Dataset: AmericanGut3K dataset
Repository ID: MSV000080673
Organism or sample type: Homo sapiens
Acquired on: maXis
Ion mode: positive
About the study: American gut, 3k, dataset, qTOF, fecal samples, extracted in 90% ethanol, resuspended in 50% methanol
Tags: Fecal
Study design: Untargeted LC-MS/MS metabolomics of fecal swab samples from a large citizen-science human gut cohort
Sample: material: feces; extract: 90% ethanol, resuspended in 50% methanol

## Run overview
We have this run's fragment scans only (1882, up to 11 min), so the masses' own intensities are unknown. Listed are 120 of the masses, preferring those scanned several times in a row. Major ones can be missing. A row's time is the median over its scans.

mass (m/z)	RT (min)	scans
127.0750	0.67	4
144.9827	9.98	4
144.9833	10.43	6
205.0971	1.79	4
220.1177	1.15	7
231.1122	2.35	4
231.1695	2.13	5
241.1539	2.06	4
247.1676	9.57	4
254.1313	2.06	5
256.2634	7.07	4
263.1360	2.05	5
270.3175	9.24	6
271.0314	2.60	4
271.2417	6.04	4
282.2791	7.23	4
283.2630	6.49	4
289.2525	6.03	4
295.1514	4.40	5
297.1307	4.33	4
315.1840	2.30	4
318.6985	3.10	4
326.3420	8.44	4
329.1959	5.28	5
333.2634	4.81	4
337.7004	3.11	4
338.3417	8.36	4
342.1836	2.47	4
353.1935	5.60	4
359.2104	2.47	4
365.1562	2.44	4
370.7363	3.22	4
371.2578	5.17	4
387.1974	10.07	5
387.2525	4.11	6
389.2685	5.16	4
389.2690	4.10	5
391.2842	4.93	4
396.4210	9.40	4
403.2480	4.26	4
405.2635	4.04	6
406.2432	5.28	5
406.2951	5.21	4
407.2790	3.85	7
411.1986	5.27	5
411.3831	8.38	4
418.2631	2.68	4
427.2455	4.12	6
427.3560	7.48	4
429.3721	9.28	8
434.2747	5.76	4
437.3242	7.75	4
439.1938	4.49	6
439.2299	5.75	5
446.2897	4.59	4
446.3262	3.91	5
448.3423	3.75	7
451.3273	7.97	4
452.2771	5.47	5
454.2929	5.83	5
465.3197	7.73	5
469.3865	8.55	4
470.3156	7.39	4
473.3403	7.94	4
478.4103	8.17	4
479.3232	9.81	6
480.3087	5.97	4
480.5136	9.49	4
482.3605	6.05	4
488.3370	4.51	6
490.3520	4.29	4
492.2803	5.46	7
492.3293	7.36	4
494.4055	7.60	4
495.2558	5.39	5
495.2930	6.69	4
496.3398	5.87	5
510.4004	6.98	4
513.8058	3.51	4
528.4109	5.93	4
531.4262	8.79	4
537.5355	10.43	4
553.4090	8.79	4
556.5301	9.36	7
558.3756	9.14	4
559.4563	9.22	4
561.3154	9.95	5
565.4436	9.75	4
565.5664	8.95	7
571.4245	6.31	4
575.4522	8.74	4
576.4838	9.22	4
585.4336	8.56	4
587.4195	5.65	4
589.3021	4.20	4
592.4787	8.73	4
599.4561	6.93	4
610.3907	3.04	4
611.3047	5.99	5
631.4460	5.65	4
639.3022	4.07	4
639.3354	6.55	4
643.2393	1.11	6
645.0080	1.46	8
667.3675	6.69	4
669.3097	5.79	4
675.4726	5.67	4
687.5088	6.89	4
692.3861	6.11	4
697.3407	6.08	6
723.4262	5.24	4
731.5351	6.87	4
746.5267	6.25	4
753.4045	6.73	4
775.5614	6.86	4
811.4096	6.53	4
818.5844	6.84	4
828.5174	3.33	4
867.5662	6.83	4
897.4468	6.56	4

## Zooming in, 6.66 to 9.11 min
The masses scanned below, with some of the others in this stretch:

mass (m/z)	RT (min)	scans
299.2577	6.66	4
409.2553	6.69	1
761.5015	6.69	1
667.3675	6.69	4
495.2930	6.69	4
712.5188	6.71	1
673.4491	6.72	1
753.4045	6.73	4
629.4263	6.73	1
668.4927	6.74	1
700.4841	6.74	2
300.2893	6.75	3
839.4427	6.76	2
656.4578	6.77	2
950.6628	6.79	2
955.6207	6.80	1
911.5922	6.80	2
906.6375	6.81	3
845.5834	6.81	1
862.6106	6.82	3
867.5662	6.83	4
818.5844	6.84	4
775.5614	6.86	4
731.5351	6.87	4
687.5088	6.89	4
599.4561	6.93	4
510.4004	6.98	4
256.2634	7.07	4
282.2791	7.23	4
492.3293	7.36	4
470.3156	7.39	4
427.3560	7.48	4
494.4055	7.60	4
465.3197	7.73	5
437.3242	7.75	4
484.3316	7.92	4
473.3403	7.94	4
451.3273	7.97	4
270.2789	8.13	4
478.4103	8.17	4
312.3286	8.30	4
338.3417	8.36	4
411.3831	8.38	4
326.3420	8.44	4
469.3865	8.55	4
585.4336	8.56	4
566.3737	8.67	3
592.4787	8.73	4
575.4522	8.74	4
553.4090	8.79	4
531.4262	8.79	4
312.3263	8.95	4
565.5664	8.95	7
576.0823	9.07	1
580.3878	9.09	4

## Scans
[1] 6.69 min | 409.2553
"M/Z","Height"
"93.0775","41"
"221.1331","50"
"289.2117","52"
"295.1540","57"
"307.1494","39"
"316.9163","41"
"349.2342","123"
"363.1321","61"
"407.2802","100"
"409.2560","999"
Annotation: Tentative composition C21H38NaO6+. This scan alone may not settle the call.

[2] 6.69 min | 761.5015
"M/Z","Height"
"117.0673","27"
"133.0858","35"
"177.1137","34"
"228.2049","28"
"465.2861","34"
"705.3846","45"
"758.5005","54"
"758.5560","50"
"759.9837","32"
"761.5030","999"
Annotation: Tentative composition C40H73O13+. This scan alone may not settle the call.

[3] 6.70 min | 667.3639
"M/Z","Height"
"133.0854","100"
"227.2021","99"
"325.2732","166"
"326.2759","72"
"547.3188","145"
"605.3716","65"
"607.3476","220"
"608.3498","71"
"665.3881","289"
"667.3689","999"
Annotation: By mass alone: 133.0854 C6H13O3+. Possible markers: 133.0854 (polyethylene glycol unit).

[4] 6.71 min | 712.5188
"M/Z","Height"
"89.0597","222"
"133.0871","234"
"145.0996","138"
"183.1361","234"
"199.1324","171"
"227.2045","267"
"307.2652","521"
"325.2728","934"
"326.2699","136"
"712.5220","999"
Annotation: Tentative composition C36H74NO12+. This scan alone may not settle the call.

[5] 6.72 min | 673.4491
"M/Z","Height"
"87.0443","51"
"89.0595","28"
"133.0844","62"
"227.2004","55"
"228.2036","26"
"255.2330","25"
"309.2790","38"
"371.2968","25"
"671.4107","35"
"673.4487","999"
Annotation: Tentative composition C36H65O11+. This scan alone may not settle the call.

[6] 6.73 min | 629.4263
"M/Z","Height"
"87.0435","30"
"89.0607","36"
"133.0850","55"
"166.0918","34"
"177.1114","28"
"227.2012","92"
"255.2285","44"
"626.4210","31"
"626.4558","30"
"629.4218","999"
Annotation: Tentative composition C34H61O10+.

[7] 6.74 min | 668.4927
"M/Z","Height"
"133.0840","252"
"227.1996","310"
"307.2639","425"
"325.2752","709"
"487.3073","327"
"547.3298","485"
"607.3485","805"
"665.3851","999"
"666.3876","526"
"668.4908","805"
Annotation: Tentative composition C34H70NO11+. This spectrum alone may not be enough to confirm it.

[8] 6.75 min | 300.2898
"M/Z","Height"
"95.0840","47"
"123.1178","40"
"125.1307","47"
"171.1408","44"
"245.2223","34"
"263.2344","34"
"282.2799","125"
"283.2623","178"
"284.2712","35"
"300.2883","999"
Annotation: The ion is C18H38NO2+.

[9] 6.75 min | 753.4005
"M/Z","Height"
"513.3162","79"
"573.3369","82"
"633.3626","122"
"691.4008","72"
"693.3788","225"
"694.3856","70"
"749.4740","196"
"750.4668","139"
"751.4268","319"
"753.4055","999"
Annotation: Precursor loses C2H4O2 to 693.3788, C6H12O6 to 573.3369.

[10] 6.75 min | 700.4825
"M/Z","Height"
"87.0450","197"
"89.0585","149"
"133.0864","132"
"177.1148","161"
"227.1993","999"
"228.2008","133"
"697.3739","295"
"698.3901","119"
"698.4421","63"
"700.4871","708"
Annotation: Tentatively CCCCCCCCCCCC(=O)OCCOCCOCCOCCOCCOCCOCCOCCOCCOCCOC(C)=O or a related isomer (C34H66O13, [M+NH4]+). This scan alone may not settle the call. Confidence 0.69.
Peaks: 700.4871: C34H70NO13+ precursor; 227.1993: C14H27O2+; 177.1148: C11H15NO+•; 133.0864: C6H13O3+

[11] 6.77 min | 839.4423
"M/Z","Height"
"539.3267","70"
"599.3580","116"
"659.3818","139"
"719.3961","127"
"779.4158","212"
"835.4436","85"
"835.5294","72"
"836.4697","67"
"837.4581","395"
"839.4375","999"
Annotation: Tentative composition C41H68NaO16+. This scan alone may not settle the call.

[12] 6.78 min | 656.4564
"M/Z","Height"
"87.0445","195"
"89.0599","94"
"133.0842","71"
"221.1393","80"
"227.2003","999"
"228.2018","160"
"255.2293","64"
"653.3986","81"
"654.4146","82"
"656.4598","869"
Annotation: Tentative composition C32H66NO12+. This scan alone may not settle the call. Confidence 0.78.
Peaks: 656.4598: C32H66NO12+ precursor; 227.2003: C14H27O2+; 89.0599: C4H9O2+; 87.0445: C4H7O2+

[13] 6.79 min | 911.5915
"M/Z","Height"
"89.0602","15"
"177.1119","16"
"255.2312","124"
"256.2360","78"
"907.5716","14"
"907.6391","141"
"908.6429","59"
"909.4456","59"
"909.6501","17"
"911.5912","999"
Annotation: Tentative composition C44H88NaO17+.

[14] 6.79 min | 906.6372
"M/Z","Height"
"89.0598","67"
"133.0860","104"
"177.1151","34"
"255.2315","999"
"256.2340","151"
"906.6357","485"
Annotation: [M+NH4]+ of C44H88O17; probably CCCCCCCCCCCCCC(=O)OCCOCCOCCOCCOCCOCCOCCOCCOCCOCCOCCOCCOCCOCCOCCO or a near isomer. Confidence 0.78. Likely class: Fatty Acyls.
Peaks: 906.6357: C44H92NO17+ precursor; 255.2315: C16H31O2+; 133.0860: C6H13O3+; 89.0598: C4H9O2+

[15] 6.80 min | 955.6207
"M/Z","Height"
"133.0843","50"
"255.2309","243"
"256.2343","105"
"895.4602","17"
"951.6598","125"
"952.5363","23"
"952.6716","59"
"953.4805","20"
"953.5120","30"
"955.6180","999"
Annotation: The ion is C46H92NaO18+. This ion alone may not settle the call.

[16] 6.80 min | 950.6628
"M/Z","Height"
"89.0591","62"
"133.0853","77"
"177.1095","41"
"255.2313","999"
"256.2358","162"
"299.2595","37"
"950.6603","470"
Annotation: [M+NH4]+ of C46H92O18; probably CCCCCCCCCCCCCC(=O)OCCOCCOCCOCCOCCOCCOCCOCCOCCOCCOCCOCCOCCOCCOCCOCCO or a near isomer. Confidence 0.73. Likely class: Fatty Acyls.
Peaks: 950.6603: C46H96NO18+ precursor; 255.2313: C16H31O2+; 133.0853: C6H13O3+; 89.0591: C4H9O2+

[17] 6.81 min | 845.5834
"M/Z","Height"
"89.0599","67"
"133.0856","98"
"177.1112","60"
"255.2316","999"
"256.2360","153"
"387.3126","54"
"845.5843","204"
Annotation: Tentatively CCCCCCCCCCCCCC(=O)OCCOCCOCCOCCOCCOCCOCCOCCOCCOCCOCCOCCOCCOCCO or a related isomer (C42H84O16, [M+H]+). Confidence 0.61.
Peaks: 845.5843: C42H85O16+ precursor; 255.2316: C16H31O2+; 177.1112: C8H17O4+; 133.0856: C6H13O3+; 89.0599: C4H9O2+

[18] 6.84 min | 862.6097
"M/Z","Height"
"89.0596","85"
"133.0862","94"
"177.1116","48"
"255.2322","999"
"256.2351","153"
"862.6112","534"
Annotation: Elutes with scan 17, and the two masses fit one molecule, C42H84O16, as [M+H]+ there and [M+NH4]+ here. [M+NH4]+ of C42H84O16; probably CCCCCCCCCCCCCC(=O)OCCOCCOCCOCCOCCOCCOCCOCCOCCOCCOCCOCCOCCOCCO or a near isomer. Confidence 0.78. Likely class: Fatty Acyls.
Peaks: 862.6112: C42H88NO16+ precursor; 255.2322: C16H31O2+; 177.1116: C8H17O4+; 133.0862: C6H13O3+; 89.0596: C4H9O2+

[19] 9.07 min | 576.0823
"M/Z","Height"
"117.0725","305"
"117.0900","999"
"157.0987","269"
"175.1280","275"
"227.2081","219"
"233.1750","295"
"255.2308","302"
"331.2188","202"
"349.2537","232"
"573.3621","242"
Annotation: Unknown.

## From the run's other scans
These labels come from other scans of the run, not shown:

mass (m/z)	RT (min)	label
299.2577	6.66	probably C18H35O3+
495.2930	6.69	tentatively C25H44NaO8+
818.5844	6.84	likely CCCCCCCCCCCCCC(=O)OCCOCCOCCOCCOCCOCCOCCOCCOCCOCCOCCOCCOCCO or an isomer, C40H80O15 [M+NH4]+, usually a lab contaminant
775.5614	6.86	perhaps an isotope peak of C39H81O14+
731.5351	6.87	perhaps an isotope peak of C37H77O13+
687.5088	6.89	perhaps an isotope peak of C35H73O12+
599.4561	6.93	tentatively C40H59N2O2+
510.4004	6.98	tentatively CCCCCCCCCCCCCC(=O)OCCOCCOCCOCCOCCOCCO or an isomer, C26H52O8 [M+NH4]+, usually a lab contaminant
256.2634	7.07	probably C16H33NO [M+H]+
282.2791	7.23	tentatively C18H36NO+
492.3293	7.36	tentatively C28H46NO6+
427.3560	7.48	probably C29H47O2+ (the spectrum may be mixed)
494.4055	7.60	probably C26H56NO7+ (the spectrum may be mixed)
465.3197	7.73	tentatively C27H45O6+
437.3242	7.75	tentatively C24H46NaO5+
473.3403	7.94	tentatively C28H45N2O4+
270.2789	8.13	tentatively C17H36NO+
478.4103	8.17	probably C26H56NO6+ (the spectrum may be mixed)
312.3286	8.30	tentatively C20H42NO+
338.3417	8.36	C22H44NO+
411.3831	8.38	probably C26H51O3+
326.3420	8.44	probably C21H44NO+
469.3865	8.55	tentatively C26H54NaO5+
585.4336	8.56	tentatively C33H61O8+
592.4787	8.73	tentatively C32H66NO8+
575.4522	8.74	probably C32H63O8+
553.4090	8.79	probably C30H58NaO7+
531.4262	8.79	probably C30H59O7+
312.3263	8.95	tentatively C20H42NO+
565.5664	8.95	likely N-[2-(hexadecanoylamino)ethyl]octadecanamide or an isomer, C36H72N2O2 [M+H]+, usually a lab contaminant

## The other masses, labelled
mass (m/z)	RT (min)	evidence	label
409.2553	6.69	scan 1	tentatively C21H38NaO6+
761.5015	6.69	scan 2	tentatively C40H73O13+
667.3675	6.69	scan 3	unassigned
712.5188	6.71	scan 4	tentatively C36H74NO12+
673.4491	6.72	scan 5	tentatively C36H65O11+
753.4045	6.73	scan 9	unassigned
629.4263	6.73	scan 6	tentatively C34H61O10+
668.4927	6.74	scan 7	tentatively C34H70NO11+
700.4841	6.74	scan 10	tentatively CCCCCCCCCCCC(=O)OCCOCCOCCOCCOCCOCCOCCOCCOCCOCCOC(C)=O or an isomer, C34H66O13 [M+NH4]+, usually a lab contaminant
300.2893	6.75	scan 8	probably C18H38NO2+
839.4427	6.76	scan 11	tentatively C41H68NaO16+
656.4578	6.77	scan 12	tentatively C32H66NO12+
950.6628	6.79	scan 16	likely CCCCCCCCCCCCCC(=O)OCCOCCOCCOCCOCCOCCOCCOCCOCCOCCOCCOCCOCCOCCOCCOCCO or an isomer, C46H92O18 [M+NH4]+, usually a lab contaminant
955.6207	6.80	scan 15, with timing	probably [M+Na]+ of the molecule that gives 950.6628 (C46H92O18), usually a lab contaminant
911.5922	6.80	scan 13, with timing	probably [M+Na]+ of the molecule that gives 906.6375 (C44H88O17), usually a lab contaminant
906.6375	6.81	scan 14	likely CCCCCCCCCCCCCC(=O)OCCOCCOCCOCCOCCOCCOCCOCCOCCOCCOCCOCCOCCOCCOCCO or an isomer, C44H88O17 [M+NH4]+, usually a lab contaminant
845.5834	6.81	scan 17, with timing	probably [M+H]+ of the molecule that gives 862.6106 (C42H84O16), usually a lab contaminant
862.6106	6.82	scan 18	likely CCCCCCCCCCCCCC(=O)OCCOCCOCCOCCOCCOCCOCCOCCOCCOCCOCCOCCOCCOCCO or an isomer, C42H84O16 [M+NH4]+, usually a lab contaminant
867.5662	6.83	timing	probably [M+Na]+ of the molecule that gives 862.6106 (C42H84O16), usually a lab contaminant
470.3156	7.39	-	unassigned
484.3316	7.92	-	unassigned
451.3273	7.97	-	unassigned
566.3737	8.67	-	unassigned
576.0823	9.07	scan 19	unassigned
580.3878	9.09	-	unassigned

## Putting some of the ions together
- At 6.79 min, 2 masses probably come from one molecule, likely CCCCCCCCCCCCCC(=O)OCCOCCOCCOCCOCCOCCOCCOCCOCCOCCOCCOCCOCCOCCOCCOCCO or an isomer (C46H92O18), usually a lab contaminant: 950.6628 [M+NH4]+ and 955.6207 [M+Na]+.
- At 6.81 min, 2 masses probably come from one molecule, likely CCCCCCCCCCCCCC(=O)OCCOCCOCCOCCOCCOCCOCCOCCOCCOCCOCCOCCOCCOCCOCCO or an isomer (C44H88O17), usually a lab contaminant: 906.6375 [M+NH4]+ and 911.5922 [M+Na]+.
- At 6.82 min, 3 masses probably come from one molecule, likely CCCCCCCCCCCCCC(=O)OCCOCCOCCOCCOCCOCCOCCOCCOCCOCCOCCOCCOCCOCCO or an isomer (C42H84O16), usually a lab contaminant: 862.6106 [M+NH4]+, 845.5834 [M+H]+ and 867.5662 [M+Na]+.